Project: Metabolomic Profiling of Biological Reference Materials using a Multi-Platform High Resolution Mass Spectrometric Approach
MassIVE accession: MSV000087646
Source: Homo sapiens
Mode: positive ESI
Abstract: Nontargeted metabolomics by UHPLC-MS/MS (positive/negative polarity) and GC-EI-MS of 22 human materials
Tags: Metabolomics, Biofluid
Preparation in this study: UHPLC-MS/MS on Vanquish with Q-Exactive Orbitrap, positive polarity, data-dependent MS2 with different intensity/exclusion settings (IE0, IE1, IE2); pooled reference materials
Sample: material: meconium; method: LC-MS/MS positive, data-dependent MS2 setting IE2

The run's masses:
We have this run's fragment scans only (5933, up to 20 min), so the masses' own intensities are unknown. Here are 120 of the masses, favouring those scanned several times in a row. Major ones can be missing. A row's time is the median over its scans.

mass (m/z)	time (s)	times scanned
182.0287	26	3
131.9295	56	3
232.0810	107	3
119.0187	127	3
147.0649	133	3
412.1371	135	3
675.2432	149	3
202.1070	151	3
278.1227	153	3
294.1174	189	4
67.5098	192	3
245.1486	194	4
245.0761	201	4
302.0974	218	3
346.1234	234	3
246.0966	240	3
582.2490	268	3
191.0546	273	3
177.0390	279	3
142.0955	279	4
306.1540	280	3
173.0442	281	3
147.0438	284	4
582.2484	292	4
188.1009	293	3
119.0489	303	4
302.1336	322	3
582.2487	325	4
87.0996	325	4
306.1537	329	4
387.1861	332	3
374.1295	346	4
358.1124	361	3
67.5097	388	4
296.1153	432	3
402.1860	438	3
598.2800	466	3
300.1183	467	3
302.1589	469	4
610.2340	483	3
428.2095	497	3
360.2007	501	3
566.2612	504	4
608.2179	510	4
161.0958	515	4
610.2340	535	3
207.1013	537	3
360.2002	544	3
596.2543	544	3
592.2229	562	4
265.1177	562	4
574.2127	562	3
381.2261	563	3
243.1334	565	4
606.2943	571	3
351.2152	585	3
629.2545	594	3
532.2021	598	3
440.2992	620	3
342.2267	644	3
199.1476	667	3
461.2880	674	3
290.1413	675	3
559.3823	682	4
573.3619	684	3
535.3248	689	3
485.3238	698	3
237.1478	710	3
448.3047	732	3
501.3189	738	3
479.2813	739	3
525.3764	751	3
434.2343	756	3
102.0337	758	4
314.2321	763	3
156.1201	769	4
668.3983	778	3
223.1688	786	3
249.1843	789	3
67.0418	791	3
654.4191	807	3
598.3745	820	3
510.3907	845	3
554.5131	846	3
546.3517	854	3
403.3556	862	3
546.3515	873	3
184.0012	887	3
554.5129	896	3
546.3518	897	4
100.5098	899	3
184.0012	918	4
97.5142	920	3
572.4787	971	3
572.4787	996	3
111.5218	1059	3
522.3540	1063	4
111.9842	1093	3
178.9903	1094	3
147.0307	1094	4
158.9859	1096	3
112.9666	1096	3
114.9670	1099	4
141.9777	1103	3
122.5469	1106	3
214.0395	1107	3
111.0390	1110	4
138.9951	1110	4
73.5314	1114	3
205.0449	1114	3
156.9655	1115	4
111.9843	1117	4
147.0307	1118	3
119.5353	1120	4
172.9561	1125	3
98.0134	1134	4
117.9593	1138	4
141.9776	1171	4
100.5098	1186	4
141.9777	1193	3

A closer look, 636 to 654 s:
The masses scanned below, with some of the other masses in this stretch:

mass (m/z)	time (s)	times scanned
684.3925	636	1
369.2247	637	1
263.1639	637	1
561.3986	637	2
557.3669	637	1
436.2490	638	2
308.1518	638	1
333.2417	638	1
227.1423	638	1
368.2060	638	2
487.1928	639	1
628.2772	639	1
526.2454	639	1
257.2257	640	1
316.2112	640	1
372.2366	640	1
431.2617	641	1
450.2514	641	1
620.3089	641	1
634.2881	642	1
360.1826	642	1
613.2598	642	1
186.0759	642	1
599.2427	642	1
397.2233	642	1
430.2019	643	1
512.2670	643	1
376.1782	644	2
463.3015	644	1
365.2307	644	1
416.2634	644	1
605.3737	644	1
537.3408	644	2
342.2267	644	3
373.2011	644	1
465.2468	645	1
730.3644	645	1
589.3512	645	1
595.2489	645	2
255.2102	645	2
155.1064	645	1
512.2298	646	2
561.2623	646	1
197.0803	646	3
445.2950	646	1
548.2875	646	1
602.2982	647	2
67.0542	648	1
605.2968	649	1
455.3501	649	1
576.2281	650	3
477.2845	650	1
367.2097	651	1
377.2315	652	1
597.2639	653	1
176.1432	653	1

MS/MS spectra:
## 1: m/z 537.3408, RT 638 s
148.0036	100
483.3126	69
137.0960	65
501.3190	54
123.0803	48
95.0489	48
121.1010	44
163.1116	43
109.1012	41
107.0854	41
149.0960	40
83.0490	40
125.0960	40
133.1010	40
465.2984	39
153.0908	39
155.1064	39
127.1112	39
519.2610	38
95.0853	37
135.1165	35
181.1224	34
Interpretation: Likely formula C30H48O8 ([M+H]+, ion C30H49O8+). Confidence 0.83.
Peaks: 501.3190 C30H45O6+; 465.2984 C30H41O4+; 181.1224 C11H17O2+; 163.1116 C11H15O+; 155.1064 C9H15O2+; 153.0908 C9H13O2+; 149.0960 C10H13O+; 137.0960 C9H13O+; 135.1165 C10H15+; 133.1010 C10H13+; 127.1112 C8H15O+; 125.0960 C8H13O+; 123.0803 C8H11O+; 121.1010 C9H13+; 109.1012 C8H13+; 107.0854 C8H11+; 95.0853 C7H11+; 95.0489 C6H7O+; 83.0490 C5H7O+

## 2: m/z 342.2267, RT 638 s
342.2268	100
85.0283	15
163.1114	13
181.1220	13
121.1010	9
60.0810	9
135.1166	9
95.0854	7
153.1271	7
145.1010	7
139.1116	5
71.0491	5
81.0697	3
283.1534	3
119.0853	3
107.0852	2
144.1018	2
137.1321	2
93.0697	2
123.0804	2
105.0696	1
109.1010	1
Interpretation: [M+H]+ of CAR 11:2;O, C18H31NO5 (rule-based lipid annotation).
Peaks: 342.2268 precursor; 283.1534 C15H23O5+; 181.1220 C11H17O2+; 163.1114 C11H15O+; 153.1271 C10H17O+; 145.1010 C11H13+; 144.1018 C7H14NO2+; 139.1116 C9H15O+; 137.1321 C10H17+; 135.1166 C10H15+; 123.0804 C8H11O+; 121.1010 C9H13+; 119.0853 C9H11+; 109.1010 C8H13+; 107.0852 C8H11+; 105.0696 C8H9+; 95.0854 C7H11+; 93.0697 C7H9+; 85.0283 C4H5O2+; 81.0697 C6H9+; 71.0491 C4H7O+; 60.0810 C3H10N+

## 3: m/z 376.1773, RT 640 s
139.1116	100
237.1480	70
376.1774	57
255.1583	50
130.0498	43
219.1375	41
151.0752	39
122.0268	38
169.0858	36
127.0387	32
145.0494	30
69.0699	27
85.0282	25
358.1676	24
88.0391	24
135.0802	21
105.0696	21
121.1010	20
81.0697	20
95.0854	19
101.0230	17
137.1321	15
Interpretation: Best ion formula, uncertain: C17H30NO6S+. Confidence 0.51.
Peaks: 376.1774 precursor; 358.1676 C17H28NO5S+; 255.1583 C14H23O4+; 237.1480 C14H21O3+; 219.1375 C14H19O2+; 169.0858 C9H13O3+; 151.0752 C9H11O2+; 145.0494 C6H9O4+; 139.1116 C9H15O+; 137.1321 C10H17+; 135.0802 C9H11O+; 130.0498 C5H8NO3+; 127.0387 C6H7O3+; 122.0268 C3H8NO2S+; 121.1010 C9H13+; 105.0696 C8H9+; 101.0230 C4H5O3+; 95.0854 C7H11+; 88.0391 C3H6NO2+; 85.0282 C4H5O2+; 81.0697 C6H9+; 69.0699 C5H9+

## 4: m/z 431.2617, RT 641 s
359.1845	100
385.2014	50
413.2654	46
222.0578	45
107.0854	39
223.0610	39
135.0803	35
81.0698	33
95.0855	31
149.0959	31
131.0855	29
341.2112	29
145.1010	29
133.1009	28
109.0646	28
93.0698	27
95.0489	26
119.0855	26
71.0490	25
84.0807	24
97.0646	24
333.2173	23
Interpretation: Fragments with one fitting formula: 149.0959 C10H13O+, 145.1010 C11H13+, 135.0803 C9H11O+, 133.1009 C10H13+, 131.0855 C10H11+, 119.0855 C9H11+, 109.0646 C7H9O+, 107.0854 C8H11+, 97.0646 C6H9O+, 95.0855 C7H11+, 95.0489 C6H7O+, 93.0698 C7H9+, 84.0807 C5H10N+, 81.0698 C6H9+, 71.0490 C4H7O+. No formula scored well. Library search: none.

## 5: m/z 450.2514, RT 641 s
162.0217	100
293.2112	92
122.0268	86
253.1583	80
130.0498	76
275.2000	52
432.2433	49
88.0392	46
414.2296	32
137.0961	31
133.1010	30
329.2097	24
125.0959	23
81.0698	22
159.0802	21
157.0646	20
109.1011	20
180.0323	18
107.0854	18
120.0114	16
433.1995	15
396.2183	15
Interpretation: Best ion formula, uncertain: C21H40NO7S+. Confidence 0.59.
Peaks: 414.2296 C21H36NO5S+; 396.2183 C21H34NO4S+; 293.2112 C18H29O3+; 275.2000 C18H27O2+; 253.1583 C18H21O+; 180.0323 C5H10NO4S+; 162.0217 C5H8NO3S+; 159.0802 C11H11O+; 157.0646 C11H9O+; 137.0961 C9H13O+; 133.1010 C10H13+; 130.0498 C5H8NO3+; 125.0959 C8H13O+; 122.0268 C3H8NO2S+; 120.0114 C3H6NO2S+; 109.1011 C8H13+; 107.0854 C8H11+; 88.0392 C3H6NO2+; 81.0698 C6H9+

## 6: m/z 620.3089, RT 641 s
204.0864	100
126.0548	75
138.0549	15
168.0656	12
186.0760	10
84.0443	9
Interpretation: Fragments with one fitting formula: 168.0656 C8H10NO3+, 138.0549 C7H8NO2+, 126.0548 C6H8NO2+, 84.0443 C4H6NO+. No formula scored well. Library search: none.

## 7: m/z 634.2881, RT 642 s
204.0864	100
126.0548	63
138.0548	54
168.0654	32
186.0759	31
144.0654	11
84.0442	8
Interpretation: Ranked ion formulas (unconfirmed): C29H48NO12S+ 0.67. Under C29H48NO12S+: assigned ions: 204.0864 C8H14NO5+, 186.0759 C8H12NO4+, 168.0654 C8H10NO3+. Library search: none.

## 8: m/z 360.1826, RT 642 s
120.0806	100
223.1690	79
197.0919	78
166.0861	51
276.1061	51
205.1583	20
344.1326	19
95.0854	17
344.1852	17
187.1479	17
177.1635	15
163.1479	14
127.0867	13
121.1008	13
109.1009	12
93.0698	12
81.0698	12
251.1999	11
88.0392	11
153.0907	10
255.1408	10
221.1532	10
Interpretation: Likely formula C17H29NO5S ([M+H]+, ion C17H30NO5S+). This scan alone may not settle the call. Confidence 0.85.
Peaks: 255.1408 C14H23O2S+; 251.1999 C16H27O2+; 223.1690 C14H23O2+; 221.1532 C14H21O2+; 205.1583 C14H21O+; 187.1479 C14H19+; 177.1635 C13H21+; 166.0861 C9H12NO2+; 163.1479 C12H19+; 153.0907 C9H13O2+; 121.1008 C9H13+; 120.0806 C8H10N+; 109.1009 C8H13+; 95.0854 C7H11+; 93.0698 C7H9+; 88.0392 C3H6NO2+; 81.0698 C6H9+

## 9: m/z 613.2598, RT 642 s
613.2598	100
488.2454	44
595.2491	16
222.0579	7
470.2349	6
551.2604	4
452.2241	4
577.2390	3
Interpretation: Mass differences fit H2O to 595.2491. Ranked ion formulas (unconfirmed): C29H45N2O8S2+ 0.12. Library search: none.

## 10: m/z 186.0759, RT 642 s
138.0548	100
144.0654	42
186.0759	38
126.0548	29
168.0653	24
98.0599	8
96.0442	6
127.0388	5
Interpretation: The ion is C8H12NO4+. Confidence 1.00.
Peaks: 186.0759 precursor; 168.0653 C8H10NO3+; 144.0654 C6H10NO3+; 138.0548 C7H8NO2+; 127.0388 C6H7O3+; 126.0548 C6H8NO2+; 98.0599 C5H8NO+; 96.0442 C5H6NO+

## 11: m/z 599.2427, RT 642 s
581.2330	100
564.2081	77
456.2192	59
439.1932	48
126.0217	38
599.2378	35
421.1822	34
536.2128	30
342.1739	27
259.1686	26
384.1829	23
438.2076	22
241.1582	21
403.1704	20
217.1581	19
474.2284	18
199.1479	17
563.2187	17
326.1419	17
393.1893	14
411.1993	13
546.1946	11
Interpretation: Mass differences fit H2O to 581.2330. No formula scored well. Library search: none.

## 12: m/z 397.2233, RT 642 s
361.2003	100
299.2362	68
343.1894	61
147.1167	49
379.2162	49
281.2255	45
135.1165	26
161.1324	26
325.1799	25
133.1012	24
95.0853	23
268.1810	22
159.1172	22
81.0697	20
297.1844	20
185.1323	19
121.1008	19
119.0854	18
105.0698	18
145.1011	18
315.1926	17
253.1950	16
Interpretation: Mass differences fit C5H7NO3 to 268.1810. Fragments with one fitting formula: 161.1324 C12H17+, 159.1172 C12H15+, 147.1167 C11H15+, 145.1011 C11H13+, 135.1165 C10H15+, 133.1012 C10H13+, 121.1008 C9H13+, 119.0854 C9H11+, 105.0698 C8H9+, 95.0853 C7H11+, 81.0697 C6H9+. No formula scored well. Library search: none.

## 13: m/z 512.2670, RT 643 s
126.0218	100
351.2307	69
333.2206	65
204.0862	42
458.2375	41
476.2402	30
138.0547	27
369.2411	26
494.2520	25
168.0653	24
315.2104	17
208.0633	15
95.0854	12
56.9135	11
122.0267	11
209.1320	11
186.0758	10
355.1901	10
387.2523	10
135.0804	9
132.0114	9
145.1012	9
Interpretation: The ion is C26H42NO7S+. Confidence 0.99. Class: Steroids and steroid derivatives.
Peaks: 387.2523 C24H35O4+; 369.2411 C24H33O3+; 351.2307 C24H31O2+; 333.2206 C24H29O+; 315.2104 C24H27+; 209.1320 C16H17+; 208.0633 C7H14NO4S+; 204.0862 C8H14NO5+; 186.0758 C8H12NO4+; 168.0653 C8H10NO3+; 145.1012 C11H13+; 138.0547 C7H8NO2+; 135.0804 C9H11O+; 132.0114 C4H6NO2S+; 126.0218 C2H8NO3S+; 122.0267 C3H8NO2S+; 95.0854 C7H11+

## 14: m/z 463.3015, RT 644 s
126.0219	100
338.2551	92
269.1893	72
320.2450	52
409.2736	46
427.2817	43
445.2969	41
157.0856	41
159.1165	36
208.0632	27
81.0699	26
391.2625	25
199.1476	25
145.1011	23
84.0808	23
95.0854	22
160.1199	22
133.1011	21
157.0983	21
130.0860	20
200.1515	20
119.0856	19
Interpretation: Mass differences fit 2 H2O to 427.2817. Fragments with one fitting formula: 159.1165 C12H15+, 157.0856 C8H13O3+, 145.1011 C11H13+, 133.1011 C10H13+, 130.0860 C6H12NO2+, 119.0856 C9H11+, 95.0854 C7H11+, 84.0808 C5H10N+, 81.0699 C6H9+. No formula scored well. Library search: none.

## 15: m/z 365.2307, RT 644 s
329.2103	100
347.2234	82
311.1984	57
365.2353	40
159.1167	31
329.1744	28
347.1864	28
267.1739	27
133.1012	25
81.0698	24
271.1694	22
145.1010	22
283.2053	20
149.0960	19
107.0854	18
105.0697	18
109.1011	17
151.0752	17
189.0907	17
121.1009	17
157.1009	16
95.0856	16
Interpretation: Best ion formula, uncertain: C21H33O5+. Confidence 0.86. Class: Steroids and steroid derivatives.
Peaks: 365.2353 precursor; 329.2103 C21H29O3+; 283.2053 C20H27O+; 271.1694 C18H23O2+; 267.1739 C19H23O+; 189.0907 C12H13O2+; 159.1167 C12H15+; 157.1009 C12H13+; 151.0752 C9H11O2+; 149.0960 C10H13O+; 145.1010 C11H13+; 133.1012 C10H13+; 121.1009 C9H13+; 109.1011 C8H13+; 107.0854 C8H11+; 105.0697 C8H9+; 95.0856 C7H11+; 81.0698 C6H9+
Possible structures for C21H32O5 [M+H]+ (probability): Tetrahydrocortisone, CC12CCC(O)CC1CCC1C2C(=O)CC2(C)C1CCC2(O)C(=O)CO, p=26%; 5beta-dihydrocortisol, CC12CCC(=O)CC1CCC1C2C(O)CC2(C)C1CCC2(O)C(=O)CO, p=4%; not listed, p=70%

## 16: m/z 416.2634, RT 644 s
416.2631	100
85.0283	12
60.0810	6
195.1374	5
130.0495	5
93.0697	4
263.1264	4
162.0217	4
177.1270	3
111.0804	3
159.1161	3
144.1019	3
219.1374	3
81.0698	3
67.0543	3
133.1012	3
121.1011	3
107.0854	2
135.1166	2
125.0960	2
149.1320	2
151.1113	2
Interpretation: Likely formula C21H37NO7 ([M+H]+, ion C21H38NO7+). Confidence 0.93. Class: Fatty Acyls.
Peaks: 416.2631 precursor; 219.1374 C14H19O2+; 195.1374 C12H19O2+; 177.1270 C12H17O+; 159.1161 C12H15+; 151.1113 C10H15O+; 149.1320 C11H17+; 144.1019 C7H14NO2+; 135.1166 C10H15+; 133.1012 C10H13+; 130.0495 C5H8NO3+; 125.0960 C8H13O+; 121.1011 C9H13+; 111.0804 C7H11O+; 107.0854 C8H11+; 93.0697 C7H9+; 85.0283 C4H5O2+; 81.0698 C6H9+; 67.0543 C5H7+; 60.0810 C3H10N+

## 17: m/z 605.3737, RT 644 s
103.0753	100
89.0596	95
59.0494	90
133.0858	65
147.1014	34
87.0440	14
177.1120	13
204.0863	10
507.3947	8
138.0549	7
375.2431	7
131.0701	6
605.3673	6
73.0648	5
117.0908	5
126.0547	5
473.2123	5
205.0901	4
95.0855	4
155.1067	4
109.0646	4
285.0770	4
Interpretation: Fragments with one fitting formula: 147.1014 C7H15O3+, 138.0549 C7H8NO2+, 133.0858 C6H13O3+, 131.0701 C6H11O3+, 126.0547 C6H8NO2+, 117.0908 C6H13O2+, 103.0753 C5H11O2+, 89.0596 C4H9O2+, 87.0440 C4H7O2+, 73.0648 C4H9O+, 59.0494 C3H7O+. No formula scored well. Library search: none.

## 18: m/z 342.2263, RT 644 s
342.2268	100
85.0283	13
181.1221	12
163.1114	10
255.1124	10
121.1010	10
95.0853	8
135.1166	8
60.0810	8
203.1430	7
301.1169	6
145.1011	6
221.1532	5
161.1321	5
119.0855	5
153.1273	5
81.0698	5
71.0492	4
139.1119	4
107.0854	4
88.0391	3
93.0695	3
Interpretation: Fragments are those of a acylcarnitine. Mass fits CAR 11:2;O, C18H31NO5, as [M+H]+.
Peaks: 342.2268 precursor; 221.1532 C14H21O2+; 181.1221 C11H17O2+; 163.1114 C11H15O+; 161.1321 C12H17+; 153.1273 C10H17O+; 145.1011 C11H13+; 139.1119 C9H15O+; 135.1166 C10H15+; 121.1010 C9H13+; 119.0855 C9H11+; 107.0854 C8H11+; 95.0853 C7H11+; 93.0695 C7H9+; 88.0391 C3H6NO2+; 85.0283 C4H5O2+; 81.0698 C6H9+; 71.0492 C4H7O+; 60.0810 C3H10N+

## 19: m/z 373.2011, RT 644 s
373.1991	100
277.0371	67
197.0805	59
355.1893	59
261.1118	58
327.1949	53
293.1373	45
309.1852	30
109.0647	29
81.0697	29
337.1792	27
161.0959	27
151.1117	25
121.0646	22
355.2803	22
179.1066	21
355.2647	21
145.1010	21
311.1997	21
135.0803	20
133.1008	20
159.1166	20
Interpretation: Best ion formula, uncertain: C22H29O5+. Confidence 0.86.
Peaks: 373.1991 precursor; 355.1893 C22H27O4+; 337.1792 C22H25O3+; 327.1949 C21H27O3+; 311.1997 C21H27O2+; 309.1852 C21H25O2+; 293.1373 C16H21O5+; 261.1118 C15H17O4+; 197.0805 C10H13O4+; 179.1066 C11H15O2+; 161.0959 C11H13O+; 159.1166 C12H15+; 151.1117 C10H15O+; 145.1010 C11H13+; 135.0803 C9H11O+; 133.1008 C10H13+; 121.0646 C8H9O+; 109.0647 C7H9O+; 81.0697 C6H9+
Possible structures for C22H28O5 [M+H]+ (probability): meprednisone, CC1CC2C3CCC4=CC(=O)C=CC4(C)C3C(=O)CC2(C)C1(O)C(=O)CO, p=23%; not listed, p=77%

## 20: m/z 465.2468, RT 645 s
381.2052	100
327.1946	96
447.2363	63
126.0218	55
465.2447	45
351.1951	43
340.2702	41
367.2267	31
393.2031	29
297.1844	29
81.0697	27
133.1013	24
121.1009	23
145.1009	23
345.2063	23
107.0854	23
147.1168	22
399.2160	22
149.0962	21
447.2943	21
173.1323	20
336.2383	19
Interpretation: The ion is C25H37O8+. Confidence 0.91.
Peaks: 465.2447 precursor; 447.2363 C25H35O7+; 399.2160 C24H31O5+; 381.2052 C24H29O4+; 367.2267 C24H31O3+; 351.1951 C23H27O3+; 345.2063 C21H29O4+; 327.1946 C21H27O3+; 297.1844 C20H25O2+; 173.1323 C13H17+; 149.0962 C10H13O+; 147.1168 C11H15+; 145.1009 C11H13+; 133.1013 C10H13+; 121.1009 C9H13+; 107.0854 C8H11+; 81.0697 C6H9+
Possible structures for C25H36O8 [M+H]+ (probability): Chagreslactone, COC12CC3C(C(C)C1=CC(=O)O2)C(O)C(OC(C)=O)C1C(C)(COC(C)=O)CCCC31C, p=7%; COC12CC3C(CCC4(O)C(C)(C)CC(OC(C)=O)C(OC(C)=O)C34C)C(C)C1=CC(=O)O2, p=4%; not listed, p=89%

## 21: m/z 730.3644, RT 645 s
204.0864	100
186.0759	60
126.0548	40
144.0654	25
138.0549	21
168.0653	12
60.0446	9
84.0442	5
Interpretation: Best ion formula, uncertain: C35H56NO15+. Confidence 0.81.
Peaks: 204.0864 C8H14NO5+; 186.0759 C8H12NO4+; 168.0653 C8H10NO3+; 144.0654 C6H10NO3+; 138.0549 C7H8NO2+; 126.0548 C6H8NO2+; 84.0442 C4H6NO+; 60.0446 C2H6NO+

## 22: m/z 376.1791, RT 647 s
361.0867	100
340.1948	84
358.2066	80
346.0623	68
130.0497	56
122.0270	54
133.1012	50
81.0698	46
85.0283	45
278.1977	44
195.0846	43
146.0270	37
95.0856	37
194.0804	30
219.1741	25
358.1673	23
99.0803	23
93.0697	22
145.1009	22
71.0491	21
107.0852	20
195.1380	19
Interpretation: Fragments with one fitting formula: 145.1009 C11H13+, 133.1012 C10H13+, 130.0497 C5H8NO3+, 107.0852 C8H11+, 99.0803 C6H11O+, 95.0856 C7H11+, 93.0697 C7H9+, 85.0283 C4H5O2+, 81.0698 C6H9+, 71.0491 C4H7O+. No formula scored well. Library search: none.

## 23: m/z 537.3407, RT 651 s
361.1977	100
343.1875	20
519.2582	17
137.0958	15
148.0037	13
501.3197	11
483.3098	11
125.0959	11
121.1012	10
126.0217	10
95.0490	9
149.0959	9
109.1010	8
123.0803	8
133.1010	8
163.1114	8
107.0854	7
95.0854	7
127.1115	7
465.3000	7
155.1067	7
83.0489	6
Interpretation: Best ion formula, uncertain: C30H49O8+.

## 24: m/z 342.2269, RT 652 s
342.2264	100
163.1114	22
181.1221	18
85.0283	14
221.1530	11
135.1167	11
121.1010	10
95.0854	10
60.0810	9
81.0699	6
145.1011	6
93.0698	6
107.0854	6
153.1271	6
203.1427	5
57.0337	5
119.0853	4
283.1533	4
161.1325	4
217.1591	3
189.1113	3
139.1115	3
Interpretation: acylcarnitine; CAR 11:2;O; C18H31NO5; [M+H]+.
Peaks: 342.2264 precursor; 283.1533 C15H23O5+; 221.1530 C14H21O2+; 217.1591 C15H21O+; 189.1113 C9H17O4+; 181.1221 C11H17O2+; 163.1114 C11H15O+; 161.1325 C12H17+; 153.1271 C10H17O+; 145.1011 C11H13+; 139.1115 C9H15O+; 135.1167 C10H15+; 121.1010 C9H13+; 119.0853 C9H11+; 107.0854 C8H11+; 95.0854 C7H11+; 93.0698 C7H9+; 85.0283 C4H5O2+; 81.0699 C6H9+; 60.0810 C3H10N+; 57.0337 C3H5O+

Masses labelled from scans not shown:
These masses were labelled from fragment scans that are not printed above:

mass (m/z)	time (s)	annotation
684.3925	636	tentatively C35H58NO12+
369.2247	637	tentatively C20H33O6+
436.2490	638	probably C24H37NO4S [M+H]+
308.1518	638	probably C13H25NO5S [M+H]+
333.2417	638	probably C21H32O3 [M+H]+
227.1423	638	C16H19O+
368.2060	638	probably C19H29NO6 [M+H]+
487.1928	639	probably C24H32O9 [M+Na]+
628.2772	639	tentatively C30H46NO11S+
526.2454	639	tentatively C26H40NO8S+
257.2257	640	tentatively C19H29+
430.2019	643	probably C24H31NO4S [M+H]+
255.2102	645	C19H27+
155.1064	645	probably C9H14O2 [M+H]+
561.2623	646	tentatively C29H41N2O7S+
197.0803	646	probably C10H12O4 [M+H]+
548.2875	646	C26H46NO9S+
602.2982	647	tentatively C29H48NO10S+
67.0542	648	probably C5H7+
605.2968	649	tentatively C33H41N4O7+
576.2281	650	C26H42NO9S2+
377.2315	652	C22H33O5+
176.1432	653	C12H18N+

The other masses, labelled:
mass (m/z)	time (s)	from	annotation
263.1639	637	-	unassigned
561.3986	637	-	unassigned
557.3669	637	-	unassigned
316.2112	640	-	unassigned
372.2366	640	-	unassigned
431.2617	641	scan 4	unassigned
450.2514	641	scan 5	tentatively C21H40NO7S+
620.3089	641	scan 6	unassigned
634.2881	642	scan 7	unassigned
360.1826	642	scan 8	probably C17H29NO5S [M+H]+
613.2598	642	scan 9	unassigned
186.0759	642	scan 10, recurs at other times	C8H12NO4+ (perhaps background, or a peak's tail)
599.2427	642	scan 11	unassigned
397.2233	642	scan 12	unassigned
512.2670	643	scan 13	C26H42NO7S+
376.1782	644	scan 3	tentatively C17H30NO6S+
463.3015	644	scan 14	unassigned
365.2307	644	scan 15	tentatively C21H33O5+
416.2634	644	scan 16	probably C21H37NO7 [M+H]+
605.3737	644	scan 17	unassigned
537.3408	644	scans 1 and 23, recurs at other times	probably C30H48O8 [M+H]+ (perhaps background, or a peak's tail)
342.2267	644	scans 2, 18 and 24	CAR 11:2;O, C18H31NO5 [M+H]+
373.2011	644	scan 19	tentatively C22H29O5+
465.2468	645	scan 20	C25H37O8+
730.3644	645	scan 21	tentatively C35H56NO15+
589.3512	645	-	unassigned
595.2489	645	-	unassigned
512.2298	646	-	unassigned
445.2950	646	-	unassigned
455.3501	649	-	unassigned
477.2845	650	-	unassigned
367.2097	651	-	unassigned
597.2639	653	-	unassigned